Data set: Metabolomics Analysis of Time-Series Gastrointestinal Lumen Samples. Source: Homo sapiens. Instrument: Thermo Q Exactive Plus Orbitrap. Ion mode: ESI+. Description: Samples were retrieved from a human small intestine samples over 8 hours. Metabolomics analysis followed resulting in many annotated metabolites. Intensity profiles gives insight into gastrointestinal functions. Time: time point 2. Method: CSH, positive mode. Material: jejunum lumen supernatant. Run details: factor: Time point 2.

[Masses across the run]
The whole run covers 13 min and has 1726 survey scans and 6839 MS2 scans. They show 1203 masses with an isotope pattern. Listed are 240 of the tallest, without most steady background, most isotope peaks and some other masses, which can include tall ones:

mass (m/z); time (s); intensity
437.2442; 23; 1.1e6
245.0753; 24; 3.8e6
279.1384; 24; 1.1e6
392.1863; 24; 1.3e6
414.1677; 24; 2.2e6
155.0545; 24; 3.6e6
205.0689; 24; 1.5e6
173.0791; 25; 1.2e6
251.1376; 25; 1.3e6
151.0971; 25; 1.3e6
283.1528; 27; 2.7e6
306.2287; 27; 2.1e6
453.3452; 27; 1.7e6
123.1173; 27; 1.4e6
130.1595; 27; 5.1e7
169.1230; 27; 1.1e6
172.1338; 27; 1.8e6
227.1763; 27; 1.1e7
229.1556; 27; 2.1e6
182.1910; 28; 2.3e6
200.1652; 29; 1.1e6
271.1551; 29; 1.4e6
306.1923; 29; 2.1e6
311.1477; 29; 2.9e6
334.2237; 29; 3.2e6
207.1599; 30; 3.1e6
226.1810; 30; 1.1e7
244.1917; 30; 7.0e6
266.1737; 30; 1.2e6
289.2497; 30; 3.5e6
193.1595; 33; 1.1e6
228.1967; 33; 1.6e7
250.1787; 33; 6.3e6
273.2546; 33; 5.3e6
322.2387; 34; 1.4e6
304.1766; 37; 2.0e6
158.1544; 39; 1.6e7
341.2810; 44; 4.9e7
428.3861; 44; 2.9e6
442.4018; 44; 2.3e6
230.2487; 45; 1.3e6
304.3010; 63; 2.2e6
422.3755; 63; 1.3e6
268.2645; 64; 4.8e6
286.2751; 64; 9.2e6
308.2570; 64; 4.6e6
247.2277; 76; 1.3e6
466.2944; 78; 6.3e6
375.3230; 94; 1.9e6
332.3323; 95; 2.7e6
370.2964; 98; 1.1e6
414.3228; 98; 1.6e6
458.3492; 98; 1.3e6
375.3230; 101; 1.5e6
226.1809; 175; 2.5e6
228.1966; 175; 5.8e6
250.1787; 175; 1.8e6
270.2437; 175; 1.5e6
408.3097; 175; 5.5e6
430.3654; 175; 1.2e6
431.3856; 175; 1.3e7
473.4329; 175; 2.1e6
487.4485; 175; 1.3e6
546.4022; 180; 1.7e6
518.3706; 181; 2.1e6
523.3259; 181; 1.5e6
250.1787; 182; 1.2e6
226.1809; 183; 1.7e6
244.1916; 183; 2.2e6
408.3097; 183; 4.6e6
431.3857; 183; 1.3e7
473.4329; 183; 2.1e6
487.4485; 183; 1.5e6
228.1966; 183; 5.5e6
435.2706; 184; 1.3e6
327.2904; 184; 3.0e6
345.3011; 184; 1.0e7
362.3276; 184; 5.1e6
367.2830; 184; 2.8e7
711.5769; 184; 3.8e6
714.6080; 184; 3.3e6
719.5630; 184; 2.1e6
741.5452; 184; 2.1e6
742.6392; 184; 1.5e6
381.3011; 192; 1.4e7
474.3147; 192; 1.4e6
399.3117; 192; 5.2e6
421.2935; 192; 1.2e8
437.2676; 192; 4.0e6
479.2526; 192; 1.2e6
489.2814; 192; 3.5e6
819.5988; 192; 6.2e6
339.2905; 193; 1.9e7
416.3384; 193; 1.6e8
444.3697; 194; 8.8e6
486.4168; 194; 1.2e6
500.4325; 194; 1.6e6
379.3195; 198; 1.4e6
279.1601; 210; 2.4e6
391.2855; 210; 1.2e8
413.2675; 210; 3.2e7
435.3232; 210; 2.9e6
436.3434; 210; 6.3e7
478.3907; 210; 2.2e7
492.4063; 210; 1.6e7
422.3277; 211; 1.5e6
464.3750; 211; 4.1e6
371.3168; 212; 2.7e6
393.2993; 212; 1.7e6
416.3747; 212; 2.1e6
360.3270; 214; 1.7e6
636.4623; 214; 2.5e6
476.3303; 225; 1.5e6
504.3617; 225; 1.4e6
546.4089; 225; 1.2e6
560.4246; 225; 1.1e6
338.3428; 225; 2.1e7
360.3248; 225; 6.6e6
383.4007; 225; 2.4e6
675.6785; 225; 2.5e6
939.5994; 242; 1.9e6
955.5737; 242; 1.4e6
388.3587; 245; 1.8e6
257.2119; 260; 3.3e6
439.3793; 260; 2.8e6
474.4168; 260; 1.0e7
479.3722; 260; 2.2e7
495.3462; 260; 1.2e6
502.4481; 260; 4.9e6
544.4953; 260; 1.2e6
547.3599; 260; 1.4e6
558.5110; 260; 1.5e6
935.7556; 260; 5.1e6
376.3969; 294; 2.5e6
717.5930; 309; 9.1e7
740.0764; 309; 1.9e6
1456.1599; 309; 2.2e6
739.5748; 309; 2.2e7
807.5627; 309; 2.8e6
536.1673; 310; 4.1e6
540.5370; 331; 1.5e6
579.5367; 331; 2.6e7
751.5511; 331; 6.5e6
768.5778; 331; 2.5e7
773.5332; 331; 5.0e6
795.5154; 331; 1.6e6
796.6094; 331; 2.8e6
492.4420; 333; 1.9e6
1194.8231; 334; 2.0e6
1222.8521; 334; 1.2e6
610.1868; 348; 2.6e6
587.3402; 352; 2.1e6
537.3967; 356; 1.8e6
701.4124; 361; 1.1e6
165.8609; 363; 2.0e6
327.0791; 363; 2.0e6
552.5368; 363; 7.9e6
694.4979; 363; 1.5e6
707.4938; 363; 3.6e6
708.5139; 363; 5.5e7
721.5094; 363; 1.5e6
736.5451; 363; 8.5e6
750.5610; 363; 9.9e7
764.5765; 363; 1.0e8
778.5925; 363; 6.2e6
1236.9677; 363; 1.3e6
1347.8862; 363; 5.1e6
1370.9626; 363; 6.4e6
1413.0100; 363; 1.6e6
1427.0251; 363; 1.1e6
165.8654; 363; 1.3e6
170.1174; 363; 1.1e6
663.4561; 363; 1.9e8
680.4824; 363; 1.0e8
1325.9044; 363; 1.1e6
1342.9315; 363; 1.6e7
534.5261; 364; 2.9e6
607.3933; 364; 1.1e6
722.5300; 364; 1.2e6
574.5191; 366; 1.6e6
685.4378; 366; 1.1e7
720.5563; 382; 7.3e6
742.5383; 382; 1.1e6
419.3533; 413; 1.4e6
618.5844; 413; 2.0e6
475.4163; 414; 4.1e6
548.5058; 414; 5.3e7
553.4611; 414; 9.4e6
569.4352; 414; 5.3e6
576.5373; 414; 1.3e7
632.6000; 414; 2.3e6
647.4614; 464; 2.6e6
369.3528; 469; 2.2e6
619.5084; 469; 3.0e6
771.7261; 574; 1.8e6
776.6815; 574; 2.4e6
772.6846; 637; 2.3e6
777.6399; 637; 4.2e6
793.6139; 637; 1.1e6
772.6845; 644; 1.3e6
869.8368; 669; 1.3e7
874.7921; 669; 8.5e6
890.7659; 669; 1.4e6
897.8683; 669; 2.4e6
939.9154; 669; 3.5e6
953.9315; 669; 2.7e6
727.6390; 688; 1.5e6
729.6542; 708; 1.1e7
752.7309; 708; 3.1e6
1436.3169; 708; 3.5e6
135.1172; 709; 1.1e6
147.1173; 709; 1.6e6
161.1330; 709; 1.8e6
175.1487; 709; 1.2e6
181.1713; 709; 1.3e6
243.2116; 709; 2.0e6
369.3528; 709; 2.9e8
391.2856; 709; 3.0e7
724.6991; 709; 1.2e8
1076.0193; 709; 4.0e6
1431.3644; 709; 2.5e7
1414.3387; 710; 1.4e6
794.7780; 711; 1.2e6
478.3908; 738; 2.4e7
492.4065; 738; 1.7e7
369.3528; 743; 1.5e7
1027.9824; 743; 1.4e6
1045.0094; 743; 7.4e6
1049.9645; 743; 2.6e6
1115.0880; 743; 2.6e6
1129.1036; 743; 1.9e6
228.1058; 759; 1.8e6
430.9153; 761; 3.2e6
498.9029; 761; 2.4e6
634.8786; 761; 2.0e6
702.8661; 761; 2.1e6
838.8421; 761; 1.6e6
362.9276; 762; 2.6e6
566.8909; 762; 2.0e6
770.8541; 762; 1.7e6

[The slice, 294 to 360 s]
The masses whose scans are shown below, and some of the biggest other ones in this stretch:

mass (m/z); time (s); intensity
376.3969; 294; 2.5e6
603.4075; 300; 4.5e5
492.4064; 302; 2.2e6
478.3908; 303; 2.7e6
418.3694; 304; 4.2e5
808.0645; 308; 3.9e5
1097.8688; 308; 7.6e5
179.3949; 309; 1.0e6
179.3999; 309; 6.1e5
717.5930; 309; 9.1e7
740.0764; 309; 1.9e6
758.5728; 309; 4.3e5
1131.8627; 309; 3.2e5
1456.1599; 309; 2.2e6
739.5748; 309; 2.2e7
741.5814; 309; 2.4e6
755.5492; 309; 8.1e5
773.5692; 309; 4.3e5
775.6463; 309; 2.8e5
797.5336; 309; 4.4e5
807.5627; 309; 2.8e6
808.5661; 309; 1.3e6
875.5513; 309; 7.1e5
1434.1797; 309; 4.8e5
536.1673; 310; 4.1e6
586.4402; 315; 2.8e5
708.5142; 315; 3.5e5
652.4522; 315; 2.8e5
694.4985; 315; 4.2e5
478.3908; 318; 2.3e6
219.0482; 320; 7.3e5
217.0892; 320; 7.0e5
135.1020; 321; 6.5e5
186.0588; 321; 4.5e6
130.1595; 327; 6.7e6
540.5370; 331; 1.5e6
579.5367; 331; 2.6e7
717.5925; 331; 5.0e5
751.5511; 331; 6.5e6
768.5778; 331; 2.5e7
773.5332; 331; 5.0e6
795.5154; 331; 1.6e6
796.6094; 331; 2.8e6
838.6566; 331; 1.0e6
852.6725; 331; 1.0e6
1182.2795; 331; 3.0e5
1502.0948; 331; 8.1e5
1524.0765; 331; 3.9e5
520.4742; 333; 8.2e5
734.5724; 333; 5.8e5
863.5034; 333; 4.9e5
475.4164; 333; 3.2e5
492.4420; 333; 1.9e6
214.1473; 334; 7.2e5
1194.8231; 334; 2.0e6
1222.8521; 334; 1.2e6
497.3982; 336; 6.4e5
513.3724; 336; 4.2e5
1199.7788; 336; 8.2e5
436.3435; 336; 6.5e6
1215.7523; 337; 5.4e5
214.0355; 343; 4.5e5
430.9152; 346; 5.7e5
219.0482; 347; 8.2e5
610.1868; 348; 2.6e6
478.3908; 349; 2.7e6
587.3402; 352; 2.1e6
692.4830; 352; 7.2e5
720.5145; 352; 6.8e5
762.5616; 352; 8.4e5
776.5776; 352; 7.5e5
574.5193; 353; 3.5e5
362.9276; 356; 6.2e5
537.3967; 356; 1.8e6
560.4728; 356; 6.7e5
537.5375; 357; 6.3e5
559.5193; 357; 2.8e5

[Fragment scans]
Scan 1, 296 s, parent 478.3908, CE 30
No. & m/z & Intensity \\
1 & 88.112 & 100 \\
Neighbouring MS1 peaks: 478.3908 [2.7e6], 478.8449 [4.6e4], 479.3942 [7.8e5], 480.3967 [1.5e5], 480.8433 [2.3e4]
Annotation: Ion formula C29H52NO4+; adduct and structure open.
Peaks: m/z 88.112 C5H14N+

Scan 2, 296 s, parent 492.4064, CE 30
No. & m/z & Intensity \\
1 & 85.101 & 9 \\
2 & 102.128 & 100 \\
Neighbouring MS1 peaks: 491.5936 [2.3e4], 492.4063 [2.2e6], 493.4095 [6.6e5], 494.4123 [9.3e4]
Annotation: Ion formula probably C30H54NO4+.
Peaks: m/z 85.101 C6H13+

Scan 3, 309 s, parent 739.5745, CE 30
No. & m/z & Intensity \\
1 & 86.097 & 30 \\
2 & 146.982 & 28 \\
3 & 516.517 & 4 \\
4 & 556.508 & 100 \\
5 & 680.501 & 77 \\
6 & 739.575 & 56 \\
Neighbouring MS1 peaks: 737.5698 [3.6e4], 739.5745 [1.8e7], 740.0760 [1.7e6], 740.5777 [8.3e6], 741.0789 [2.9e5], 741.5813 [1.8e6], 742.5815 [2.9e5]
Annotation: C40H81N2NaO6P+; most likely C40H81N2O6P as [M+Na]+. No structure assigned.
Peaks: m/z 86.097 C5H12N+ | m/z 146.982 C2H5NaO4P+ | m/z 556.508 C35H67NNaO2+ | m/z 680.501 C37H72NNaO6P+ (C3H9N lost) | m/z 739.575 precursor

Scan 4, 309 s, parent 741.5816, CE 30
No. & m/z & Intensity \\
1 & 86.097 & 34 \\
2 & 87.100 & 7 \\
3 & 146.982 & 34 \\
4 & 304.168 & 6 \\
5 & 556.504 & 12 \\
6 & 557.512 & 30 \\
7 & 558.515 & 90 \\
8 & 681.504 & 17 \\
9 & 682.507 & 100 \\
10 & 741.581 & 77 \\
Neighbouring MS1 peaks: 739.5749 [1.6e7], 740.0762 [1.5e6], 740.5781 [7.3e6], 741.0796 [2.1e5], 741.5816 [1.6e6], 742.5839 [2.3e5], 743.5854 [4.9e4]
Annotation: Ion formula probably C40H81N2NaO6P+. The selected precursor is its M+2 isotope peak.

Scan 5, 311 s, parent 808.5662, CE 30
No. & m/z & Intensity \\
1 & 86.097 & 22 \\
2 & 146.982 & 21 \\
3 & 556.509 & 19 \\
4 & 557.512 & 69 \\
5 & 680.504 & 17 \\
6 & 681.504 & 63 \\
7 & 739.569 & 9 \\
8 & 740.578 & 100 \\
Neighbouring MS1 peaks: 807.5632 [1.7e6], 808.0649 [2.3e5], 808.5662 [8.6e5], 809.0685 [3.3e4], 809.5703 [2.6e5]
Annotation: Ion formula probably C44H82NNaO8P+. The selected precursor is its M+2 isotope peak.

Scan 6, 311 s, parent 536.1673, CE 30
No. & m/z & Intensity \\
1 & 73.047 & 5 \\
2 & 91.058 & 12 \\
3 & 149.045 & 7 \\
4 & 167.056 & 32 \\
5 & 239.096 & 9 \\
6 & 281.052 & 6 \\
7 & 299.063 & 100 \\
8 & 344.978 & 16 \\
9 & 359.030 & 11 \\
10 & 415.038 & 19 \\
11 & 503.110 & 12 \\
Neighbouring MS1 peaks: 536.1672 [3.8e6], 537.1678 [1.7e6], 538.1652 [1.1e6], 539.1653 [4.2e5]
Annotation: Reads as siloxane background ion.

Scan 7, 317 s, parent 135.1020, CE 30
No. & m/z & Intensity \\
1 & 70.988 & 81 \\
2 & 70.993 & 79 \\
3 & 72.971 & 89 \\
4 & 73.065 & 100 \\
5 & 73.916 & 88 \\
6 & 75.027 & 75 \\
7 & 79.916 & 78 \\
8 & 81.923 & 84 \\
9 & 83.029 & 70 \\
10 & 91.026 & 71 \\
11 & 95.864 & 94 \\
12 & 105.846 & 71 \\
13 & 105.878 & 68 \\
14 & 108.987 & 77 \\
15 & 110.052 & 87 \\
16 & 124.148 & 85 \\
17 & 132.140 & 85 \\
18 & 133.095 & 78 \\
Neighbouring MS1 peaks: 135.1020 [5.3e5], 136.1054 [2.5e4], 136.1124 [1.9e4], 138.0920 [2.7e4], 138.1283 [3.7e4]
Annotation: Ion formula probably C6H15O3+. Much of the strong signal is not assigned to this ion.

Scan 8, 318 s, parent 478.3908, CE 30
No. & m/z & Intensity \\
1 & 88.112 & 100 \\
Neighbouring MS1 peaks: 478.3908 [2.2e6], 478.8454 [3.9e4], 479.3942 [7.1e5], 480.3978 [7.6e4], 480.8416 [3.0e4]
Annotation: Ion formula probably C29H52NO4+.
Peaks: m/z 88.112 C5H14N+

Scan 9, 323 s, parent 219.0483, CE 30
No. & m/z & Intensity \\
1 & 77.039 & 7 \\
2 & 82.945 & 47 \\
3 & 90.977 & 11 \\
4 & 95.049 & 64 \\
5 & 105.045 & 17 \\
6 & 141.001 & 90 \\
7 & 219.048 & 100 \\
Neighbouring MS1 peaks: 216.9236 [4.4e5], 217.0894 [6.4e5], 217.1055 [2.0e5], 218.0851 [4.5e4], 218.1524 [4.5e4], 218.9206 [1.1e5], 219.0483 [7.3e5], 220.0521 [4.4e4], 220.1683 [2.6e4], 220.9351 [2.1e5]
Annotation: C12H10O2S, seen as [M+H]+; assigned to Diphenylsulfone, O=S(=O)(c1ccccc1)c1ccccc1.
Peaks: m/z 77.039 C6H5+ phenyl | m/z 95.049 C6H7O+ | m/z 141.001 C6H5O2S+ (piece *S(=O)(=O)c1ccccc1) | m/z 219.048 precursor
Candidates for C12H10O2S [M+H]+, with the chance of each: 91% Diphenylsulfone, O=S(=O)(c1ccccc1)c1ccccc1 | 9% other

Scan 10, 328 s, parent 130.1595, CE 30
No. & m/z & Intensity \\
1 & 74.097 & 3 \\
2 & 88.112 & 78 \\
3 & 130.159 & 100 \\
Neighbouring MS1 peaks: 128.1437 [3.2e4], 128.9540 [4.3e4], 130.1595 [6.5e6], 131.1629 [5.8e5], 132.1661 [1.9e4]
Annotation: Ion formula C8H20N+; adduct and structure open. Class: Organonitrogen compounds.
Peaks: m/z 74.097 C4H12N+ (C4H8 lost) | m/z 88.112 C5H14N+ (C3H6 lost) | m/z 130.159 precursor

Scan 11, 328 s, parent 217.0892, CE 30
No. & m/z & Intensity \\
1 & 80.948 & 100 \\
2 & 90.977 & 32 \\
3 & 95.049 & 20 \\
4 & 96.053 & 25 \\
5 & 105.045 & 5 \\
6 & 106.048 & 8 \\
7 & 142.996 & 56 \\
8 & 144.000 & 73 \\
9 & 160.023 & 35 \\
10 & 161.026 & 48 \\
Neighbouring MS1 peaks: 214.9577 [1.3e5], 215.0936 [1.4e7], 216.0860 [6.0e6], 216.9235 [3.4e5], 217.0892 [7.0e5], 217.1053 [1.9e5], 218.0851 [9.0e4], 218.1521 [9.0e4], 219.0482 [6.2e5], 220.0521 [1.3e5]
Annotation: Losses from the precursor: C4H8 to 161.026. By mass alone: 95.049 C6H7O+.

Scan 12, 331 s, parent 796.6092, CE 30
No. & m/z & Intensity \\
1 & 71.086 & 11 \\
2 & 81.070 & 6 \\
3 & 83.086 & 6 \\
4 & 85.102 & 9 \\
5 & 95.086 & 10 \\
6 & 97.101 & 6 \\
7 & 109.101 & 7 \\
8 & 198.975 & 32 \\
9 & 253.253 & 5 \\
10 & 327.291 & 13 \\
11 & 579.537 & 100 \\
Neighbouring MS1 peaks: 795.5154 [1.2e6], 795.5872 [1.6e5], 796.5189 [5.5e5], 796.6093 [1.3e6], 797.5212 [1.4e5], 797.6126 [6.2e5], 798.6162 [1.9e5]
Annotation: By mass alone: 109.101 C8H13+, 97.101 C7H13+, 95.086 C7H11+, 85.102 C6H13+, 83.086 C6H11+, 81.070 C6H9+, 71.086 C5H11+.

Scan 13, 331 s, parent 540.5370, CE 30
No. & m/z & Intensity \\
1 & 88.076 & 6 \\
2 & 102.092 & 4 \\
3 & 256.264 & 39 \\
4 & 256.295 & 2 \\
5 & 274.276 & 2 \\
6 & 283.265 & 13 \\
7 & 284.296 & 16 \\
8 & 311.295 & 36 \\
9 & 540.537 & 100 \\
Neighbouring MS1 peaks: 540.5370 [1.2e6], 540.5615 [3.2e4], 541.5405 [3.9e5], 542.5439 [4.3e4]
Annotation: Ion formula C34H70NO3+; adduct and structure open.
Peaks: m/z 88.076 C4H10NO+ | m/z 102.092 C5H12NO+ | m/z 256.264 C16H34NO+ | m/z 274.276 C16H36NO2+ | m/z 283.265 C18H35O2+ | m/z 284.296 C18H38NO+ | m/z 311.295 C20H39O2+ | m/z 540.537 precursor

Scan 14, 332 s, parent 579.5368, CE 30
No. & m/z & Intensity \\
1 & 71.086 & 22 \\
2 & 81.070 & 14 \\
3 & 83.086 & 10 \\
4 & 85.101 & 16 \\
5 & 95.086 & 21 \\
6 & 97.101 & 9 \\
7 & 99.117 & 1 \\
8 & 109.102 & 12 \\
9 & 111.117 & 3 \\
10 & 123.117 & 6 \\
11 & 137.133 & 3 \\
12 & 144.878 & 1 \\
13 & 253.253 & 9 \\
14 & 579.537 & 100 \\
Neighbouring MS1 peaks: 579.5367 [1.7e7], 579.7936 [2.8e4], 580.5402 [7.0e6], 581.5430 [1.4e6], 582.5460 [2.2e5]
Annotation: Ion formula C37H71O4+; adduct and structure open.
Peaks: m/z 71.086 C5H11+ | m/z 81.070 C6H9+ | m/z 83.086 C6H11+ | m/z 85.101 C6H13+ | m/z 95.086 C7H11+ | m/z 97.101 C7H13+ | m/z 99.117 C7H15+ | m/z 109.102 C8H13+ | m/z 111.117 C8H15+ | m/z 123.117 C9H15+ | m/z 137.133 C10H17+ | m/z 253.253 C17H33O+ | m/z 579.537 precursor

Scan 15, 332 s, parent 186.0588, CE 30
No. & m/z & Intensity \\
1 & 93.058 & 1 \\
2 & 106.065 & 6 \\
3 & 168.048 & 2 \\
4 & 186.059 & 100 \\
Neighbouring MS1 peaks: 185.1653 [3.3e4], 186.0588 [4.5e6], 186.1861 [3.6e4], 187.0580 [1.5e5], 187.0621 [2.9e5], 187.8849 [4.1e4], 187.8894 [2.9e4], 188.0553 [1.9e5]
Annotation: Ion formula probably C8H12NO2S+. This spectrum alone may not be enough to confirm it.
Peaks: m/z 93.058 C6H7N+• | m/z 106.065 C7H8N+ (CH4O2S lost) | m/z 168.048 C8H10NOS+ (H2O lost) | m/z 186.059 precursor

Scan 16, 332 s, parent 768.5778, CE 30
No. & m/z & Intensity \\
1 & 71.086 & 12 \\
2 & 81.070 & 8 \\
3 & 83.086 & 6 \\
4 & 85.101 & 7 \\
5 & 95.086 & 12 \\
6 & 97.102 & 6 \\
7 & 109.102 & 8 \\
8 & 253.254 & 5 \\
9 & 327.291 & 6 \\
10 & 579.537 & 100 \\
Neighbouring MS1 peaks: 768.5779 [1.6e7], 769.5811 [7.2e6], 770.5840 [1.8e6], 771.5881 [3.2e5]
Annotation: PG 34:0, C40H79O10P, [M+NH4]+; phosphatidylglycerol (or its isomer BMP) by its class-specific fragments. Only the total of carbons and double bonds is known.
Peaks: m/z 71.086 C5H11+ | m/z 81.070 C6H9+ | m/z 83.086 C6H11+ | m/z 85.101 C6H13+ | m/z 95.086 C7H11+ | m/z 97.102 C7H13+ | m/z 109.102 C8H13+ | m/z 253.254 C17H33O+ | m/z 327.291 C20H39O3+ | m/z 579.537 C37H71O4+

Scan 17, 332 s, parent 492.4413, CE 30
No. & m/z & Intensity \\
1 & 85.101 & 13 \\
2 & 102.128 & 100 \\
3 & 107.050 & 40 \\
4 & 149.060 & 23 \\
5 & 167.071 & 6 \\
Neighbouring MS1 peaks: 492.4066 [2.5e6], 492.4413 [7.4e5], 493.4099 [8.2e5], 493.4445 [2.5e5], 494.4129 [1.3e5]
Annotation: Ion formula C31H58NO3+; adduct and structure open.
Peaks: m/z 85.101 C6H13+ | m/z 107.050 C7H7O+ | m/z 149.060 C9H9O2+ | m/z 167.071 C9H11O3+

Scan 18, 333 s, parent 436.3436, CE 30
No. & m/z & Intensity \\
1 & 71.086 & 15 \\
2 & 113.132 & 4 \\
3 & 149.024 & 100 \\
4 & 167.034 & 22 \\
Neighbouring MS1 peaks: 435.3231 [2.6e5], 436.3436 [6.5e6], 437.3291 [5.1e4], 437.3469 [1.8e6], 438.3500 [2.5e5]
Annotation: C26H46NO4+; most likely C26H42O4 as [M+NH4]+. No structure assigned.
Peaks: m/z 71.086 C5H11+ | m/z 113.132 C8H17+ | m/z 149.024 C8H5O3+ | m/z 167.034 C8H7O4+
Candidates for C26H42O4 [M+NH4]+, with the chance of each: 11% Dinonyl phthalate, CCCCCCCCCOC(=O)c1ccccc1C(=O)OCCCCCCCCC | 5% Octyl decyl phthalate, CCCCCCCCCCOC(=O)c1ccccc1C(=O)OCCCCCCCC | 4% 1-O-heptyl 2-O-undecyl benzene-1,2-dicarboxylate, CCCCCCCCCCCOC(=O)c1ccccc1C(=O)OCCCCCCC | 3% bis(2-ethylheptyl) benzene-1,2-dicarboxylate, CCCCCC(CC)COC(=O)c1ccccc1C(=O)OCC(CC)CCCCC | 77% other

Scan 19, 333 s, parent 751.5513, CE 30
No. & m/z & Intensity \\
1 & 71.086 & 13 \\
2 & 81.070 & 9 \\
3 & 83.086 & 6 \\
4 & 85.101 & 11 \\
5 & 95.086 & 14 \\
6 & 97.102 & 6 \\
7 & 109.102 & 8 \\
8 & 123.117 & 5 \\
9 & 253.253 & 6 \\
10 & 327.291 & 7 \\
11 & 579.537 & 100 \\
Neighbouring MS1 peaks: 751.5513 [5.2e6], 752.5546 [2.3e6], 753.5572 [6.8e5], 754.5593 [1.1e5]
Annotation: Comes out with scan 16, and the two masses fit one molecule, C40H79O10P, as [M+NH4]+ there and [M+H]+ here. That would make the ion C40H80O10P+.
Peaks: m/z 71.086 C5H11+ | m/z 81.070 C6H9+ | m/z 83.086 C6H11+ | m/z 85.101 C6H13+ | m/z 95.086 C7H11+ | m/z 97.102 C7H13+ | m/z 109.102 C8H13+ | m/z 123.117 C9H15+ | m/z 253.253 C17H33O+ | m/z 327.291 C20H39O3+ | m/z 579.537 C37H71O4+

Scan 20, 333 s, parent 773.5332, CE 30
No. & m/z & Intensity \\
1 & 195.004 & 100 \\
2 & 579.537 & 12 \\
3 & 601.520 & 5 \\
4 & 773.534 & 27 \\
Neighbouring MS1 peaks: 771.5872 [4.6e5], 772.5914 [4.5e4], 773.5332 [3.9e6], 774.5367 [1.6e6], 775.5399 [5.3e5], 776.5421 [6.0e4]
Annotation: Comes out with scan 16, and together they fit one molecule, C40H79O10P, as [M+NH4]+ there and [M+Na]+ here. So this ion is probably C40H79NaO10P+.
Peaks: m/z 195.004 C3H9NaO6P+ | m/z 579.537 C37H71O4+ | m/z 773.534 precursor

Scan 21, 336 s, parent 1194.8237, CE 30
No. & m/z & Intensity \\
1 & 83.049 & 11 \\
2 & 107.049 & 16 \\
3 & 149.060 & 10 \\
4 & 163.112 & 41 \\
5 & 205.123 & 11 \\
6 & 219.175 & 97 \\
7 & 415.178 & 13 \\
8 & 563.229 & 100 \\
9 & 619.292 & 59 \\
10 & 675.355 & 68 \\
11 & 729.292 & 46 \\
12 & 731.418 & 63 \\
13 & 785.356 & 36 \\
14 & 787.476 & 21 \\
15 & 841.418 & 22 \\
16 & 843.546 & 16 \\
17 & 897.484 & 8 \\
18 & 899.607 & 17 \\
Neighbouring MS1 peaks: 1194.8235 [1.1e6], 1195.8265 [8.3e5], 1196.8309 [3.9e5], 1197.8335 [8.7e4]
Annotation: Ion formula probably C73H112NO12+.
Peaks: m/z 83.049 C5H7O+ | m/z 107.049 C7H7O+ | m/z 149.060 C9H9O2+ | m/z 163.112 C11H15O+ | m/z 205.123 C13H17O2+ | m/z 219.175 C15H23O+ | m/z 415.178 C23H27O7+ | m/z 675.355 C40H51O9+ | m/z 729.292 C41H45O12+ | m/z 731.418 C44H59O9+ | m/z 785.356 C45H53O12+ | m/z 841.418 C49H61O12+ | m/z 843.546 C55H73NO6+• | m/z 897.484 C53H69O12+ | m/z 899.607 C56H83O9+

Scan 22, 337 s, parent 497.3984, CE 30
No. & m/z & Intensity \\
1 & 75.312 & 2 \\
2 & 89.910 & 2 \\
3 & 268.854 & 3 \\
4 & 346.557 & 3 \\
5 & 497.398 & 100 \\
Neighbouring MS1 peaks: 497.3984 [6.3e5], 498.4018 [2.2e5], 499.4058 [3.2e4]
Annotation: Ion formula C31H54NaO3+; adduct and structure open. Another ion of the same compound would help confirm this.

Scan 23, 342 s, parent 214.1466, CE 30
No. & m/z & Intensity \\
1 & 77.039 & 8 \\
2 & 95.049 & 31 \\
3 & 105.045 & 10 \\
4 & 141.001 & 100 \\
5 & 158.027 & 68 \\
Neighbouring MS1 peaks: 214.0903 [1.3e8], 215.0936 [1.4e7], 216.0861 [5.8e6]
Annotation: Unassigned. The spectrum may be mixed.

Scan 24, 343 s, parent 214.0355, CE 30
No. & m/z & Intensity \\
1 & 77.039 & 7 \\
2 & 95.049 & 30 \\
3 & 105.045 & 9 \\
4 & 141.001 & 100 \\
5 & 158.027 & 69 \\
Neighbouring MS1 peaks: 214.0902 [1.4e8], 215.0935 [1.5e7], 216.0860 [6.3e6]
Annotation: Unknown. The spectrum may be mixed.

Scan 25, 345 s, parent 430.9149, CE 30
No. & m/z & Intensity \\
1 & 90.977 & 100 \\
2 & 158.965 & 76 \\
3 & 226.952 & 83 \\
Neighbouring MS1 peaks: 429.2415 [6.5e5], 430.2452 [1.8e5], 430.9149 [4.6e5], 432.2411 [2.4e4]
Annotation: Reads as salt cluster ion.

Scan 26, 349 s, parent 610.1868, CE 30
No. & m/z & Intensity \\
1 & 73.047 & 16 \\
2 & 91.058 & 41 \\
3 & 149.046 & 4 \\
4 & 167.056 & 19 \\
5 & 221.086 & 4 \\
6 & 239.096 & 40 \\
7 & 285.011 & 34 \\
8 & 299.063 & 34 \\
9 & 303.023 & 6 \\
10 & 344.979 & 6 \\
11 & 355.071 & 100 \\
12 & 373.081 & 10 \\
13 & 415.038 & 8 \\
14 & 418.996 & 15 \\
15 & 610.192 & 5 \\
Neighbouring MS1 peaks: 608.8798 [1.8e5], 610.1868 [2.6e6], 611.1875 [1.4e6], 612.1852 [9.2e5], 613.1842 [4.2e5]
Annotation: Reads as siloxane background ion.

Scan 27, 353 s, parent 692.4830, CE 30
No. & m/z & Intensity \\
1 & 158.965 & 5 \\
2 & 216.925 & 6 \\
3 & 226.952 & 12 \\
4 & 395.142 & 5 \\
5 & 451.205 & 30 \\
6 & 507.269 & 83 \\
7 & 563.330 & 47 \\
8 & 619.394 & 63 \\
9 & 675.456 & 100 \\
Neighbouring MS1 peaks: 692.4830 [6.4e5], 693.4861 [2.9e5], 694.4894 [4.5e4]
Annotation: Losses from the precursor: NH3 to 675.456.

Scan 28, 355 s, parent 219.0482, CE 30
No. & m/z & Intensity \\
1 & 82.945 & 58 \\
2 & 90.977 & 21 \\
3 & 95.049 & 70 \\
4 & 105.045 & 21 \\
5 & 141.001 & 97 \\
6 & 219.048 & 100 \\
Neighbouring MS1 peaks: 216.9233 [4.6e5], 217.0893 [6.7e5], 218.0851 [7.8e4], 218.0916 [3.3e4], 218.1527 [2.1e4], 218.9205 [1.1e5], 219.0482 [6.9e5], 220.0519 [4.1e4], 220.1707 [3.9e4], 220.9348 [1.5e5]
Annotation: C12H10O2S, seen as [M+H]+; assigned to Diphenylsulfone, O=S(=O)(c1ccccc1)c1ccccc1. Class: Benzene and substituted derivatives.
Peaks: m/z 95.049 C6H7O+ | m/z 141.001 C6H5O2S+ (piece *S(=O)(=O)c1ccccc1) | m/z 219.048 precursor
Candidates for C12H10O2S [M+H]+, with the chance of each: 91% Diphenylsulfone, O=S(=O)(c1ccccc1)c1ccccc1 | 9% other

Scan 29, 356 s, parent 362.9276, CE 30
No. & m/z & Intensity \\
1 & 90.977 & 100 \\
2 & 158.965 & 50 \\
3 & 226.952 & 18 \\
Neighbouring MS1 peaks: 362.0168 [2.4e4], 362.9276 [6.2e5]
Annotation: Reads as salt cluster ion.

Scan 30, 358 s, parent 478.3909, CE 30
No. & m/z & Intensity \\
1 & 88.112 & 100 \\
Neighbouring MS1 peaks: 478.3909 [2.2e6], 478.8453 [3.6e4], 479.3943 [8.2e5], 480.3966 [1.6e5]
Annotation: Ion formula C29H52NO4+; adduct and structure open. Class: Steroids and steroid derivatives.
Peaks: m/z 88.112 C5H14N+

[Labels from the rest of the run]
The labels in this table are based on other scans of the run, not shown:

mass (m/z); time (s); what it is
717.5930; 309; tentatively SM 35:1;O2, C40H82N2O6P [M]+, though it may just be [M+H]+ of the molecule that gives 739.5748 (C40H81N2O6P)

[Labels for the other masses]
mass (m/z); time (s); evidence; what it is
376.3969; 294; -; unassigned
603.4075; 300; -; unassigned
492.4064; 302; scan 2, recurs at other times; tentatively C30H54NO4+ (perhaps background, or a peak's tail)
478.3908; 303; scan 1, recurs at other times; C29H52NO4+ (perhaps background, or a peak's tail)
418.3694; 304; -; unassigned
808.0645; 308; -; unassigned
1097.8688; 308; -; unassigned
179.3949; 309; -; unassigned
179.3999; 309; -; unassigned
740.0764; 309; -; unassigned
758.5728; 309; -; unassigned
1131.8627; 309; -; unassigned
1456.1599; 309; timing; probably [2M+Na]+ of the molecule that gives 739.5748 (C40H81N2O6P)
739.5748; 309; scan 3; probably C40H81N2O6P [M+Na]+
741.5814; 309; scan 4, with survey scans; probably an isotope peak of 739.5748
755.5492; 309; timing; probably [M+K]+ of the molecule that gives 739.5748 (C40H81N2O6P)
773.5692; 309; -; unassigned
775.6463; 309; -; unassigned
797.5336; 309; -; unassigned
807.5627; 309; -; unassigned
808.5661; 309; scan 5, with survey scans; probably an isotope peak of 807.5627
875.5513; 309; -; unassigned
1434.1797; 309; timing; probably [2M+H]+ of the molecule that gives 739.5748 (C40H81N2O6P)
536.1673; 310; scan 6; probably a siloxane background ion
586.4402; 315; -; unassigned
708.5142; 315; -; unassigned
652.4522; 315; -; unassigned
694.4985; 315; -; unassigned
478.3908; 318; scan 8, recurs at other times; tentatively C29H52NO4+ (perhaps background, or a peak's tail)
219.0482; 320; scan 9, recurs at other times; Diphenylsulfone, C12H10O2S [M+H]+, usually a lab contaminant (perhaps background, or a peak's tail)
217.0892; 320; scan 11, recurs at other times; unassigned (perhaps background, or a peak's tail)
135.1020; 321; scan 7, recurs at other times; tentatively C6H15O3+ (the spectrum may be mixed) (perhaps background, or a peak's tail)
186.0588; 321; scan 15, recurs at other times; tentatively C8H12NO2S+ (perhaps background, or a peak's tail)
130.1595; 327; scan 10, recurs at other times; C8H20N+ (perhaps background, or a peak's tail)
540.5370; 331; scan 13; C34H70NO3+
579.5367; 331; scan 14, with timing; C37H71O4+, probably an in-source fragment of the molecule that gives 768.5778 (PG 34:0 or its isomer BMP)
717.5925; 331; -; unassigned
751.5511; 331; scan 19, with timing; probably [M+H]+ of the molecule that gives 768.5778 (PG 34:0 or its isomer BMP)
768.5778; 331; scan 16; PG 34:0 or its isomer BMP, C40H79O10P [M+NH4]+
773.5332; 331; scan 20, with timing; probably [M+Na]+ of the molecule that gives 768.5778 (PG 34:0 or its isomer BMP)
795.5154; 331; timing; probably [M+2Na-H]+ of the molecule that gives 768.5778 (PG 34:0 or its isomer BMP)
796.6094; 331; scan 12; unassigned
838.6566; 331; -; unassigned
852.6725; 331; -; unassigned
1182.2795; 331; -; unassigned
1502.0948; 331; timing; probably [2M+H]+ of the molecule that gives 768.5778 (PG 34:0 or its isomer BMP)
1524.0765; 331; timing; probably [2M+Na]+ of the molecule that gives 768.5778 (PG 34:0 or its isomer BMP)
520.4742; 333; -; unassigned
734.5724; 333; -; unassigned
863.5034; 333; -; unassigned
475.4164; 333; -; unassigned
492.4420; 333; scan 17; C31H58NO3+
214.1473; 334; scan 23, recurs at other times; unassigned (perhaps background, or a peak's tail)
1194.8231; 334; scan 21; tentatively C73H112NO12+
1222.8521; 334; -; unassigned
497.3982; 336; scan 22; probably C31H54NaO3+
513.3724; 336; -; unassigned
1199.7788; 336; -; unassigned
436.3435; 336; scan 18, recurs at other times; probably C26H42O4 [M+NH4]+ (perhaps background, or a peak's tail)
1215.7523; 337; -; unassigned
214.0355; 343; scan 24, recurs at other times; unassigned (perhaps background, or a peak's tail)
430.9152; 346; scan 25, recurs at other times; probably a salt cluster ion (perhaps background, or a peak's tail)
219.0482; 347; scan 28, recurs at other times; Diphenylsulfone, C12H10O2S [M+H]+, usually a lab contaminant (perhaps background, or a peak's tail)
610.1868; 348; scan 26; probably a siloxane background ion
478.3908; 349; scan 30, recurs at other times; C29H52NO4+ (perhaps background, or a peak's tail)
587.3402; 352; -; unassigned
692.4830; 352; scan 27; unassigned
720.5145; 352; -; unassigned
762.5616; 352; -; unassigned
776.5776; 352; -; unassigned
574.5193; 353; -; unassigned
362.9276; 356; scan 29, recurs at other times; probably a salt cluster ion (perhaps background, or a peak's tail)
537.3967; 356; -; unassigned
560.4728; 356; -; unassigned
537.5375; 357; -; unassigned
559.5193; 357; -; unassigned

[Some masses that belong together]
- At 309 s, 4 masses probably come from one molecule, C40H81N2O6P: 739.5748 [M+Na]+, 755.5492 [M+K]+, 1434.1797 [2M+H]+ and 1456.1599 [2M+Na]+.
- At 331 s, 7 masses probably come from one molecule, PG 34:0 or its isomer BMP (C40H79O10P): 768.5778 [M+NH4]+, 751.5511 [M+H]+, 773.5332 [M+Na]+, 795.5154 [M+2Na-H]+, 1502.0948 [2M+H]+, 1524.0765 [2M+Na]+ and 579.5367 fragment.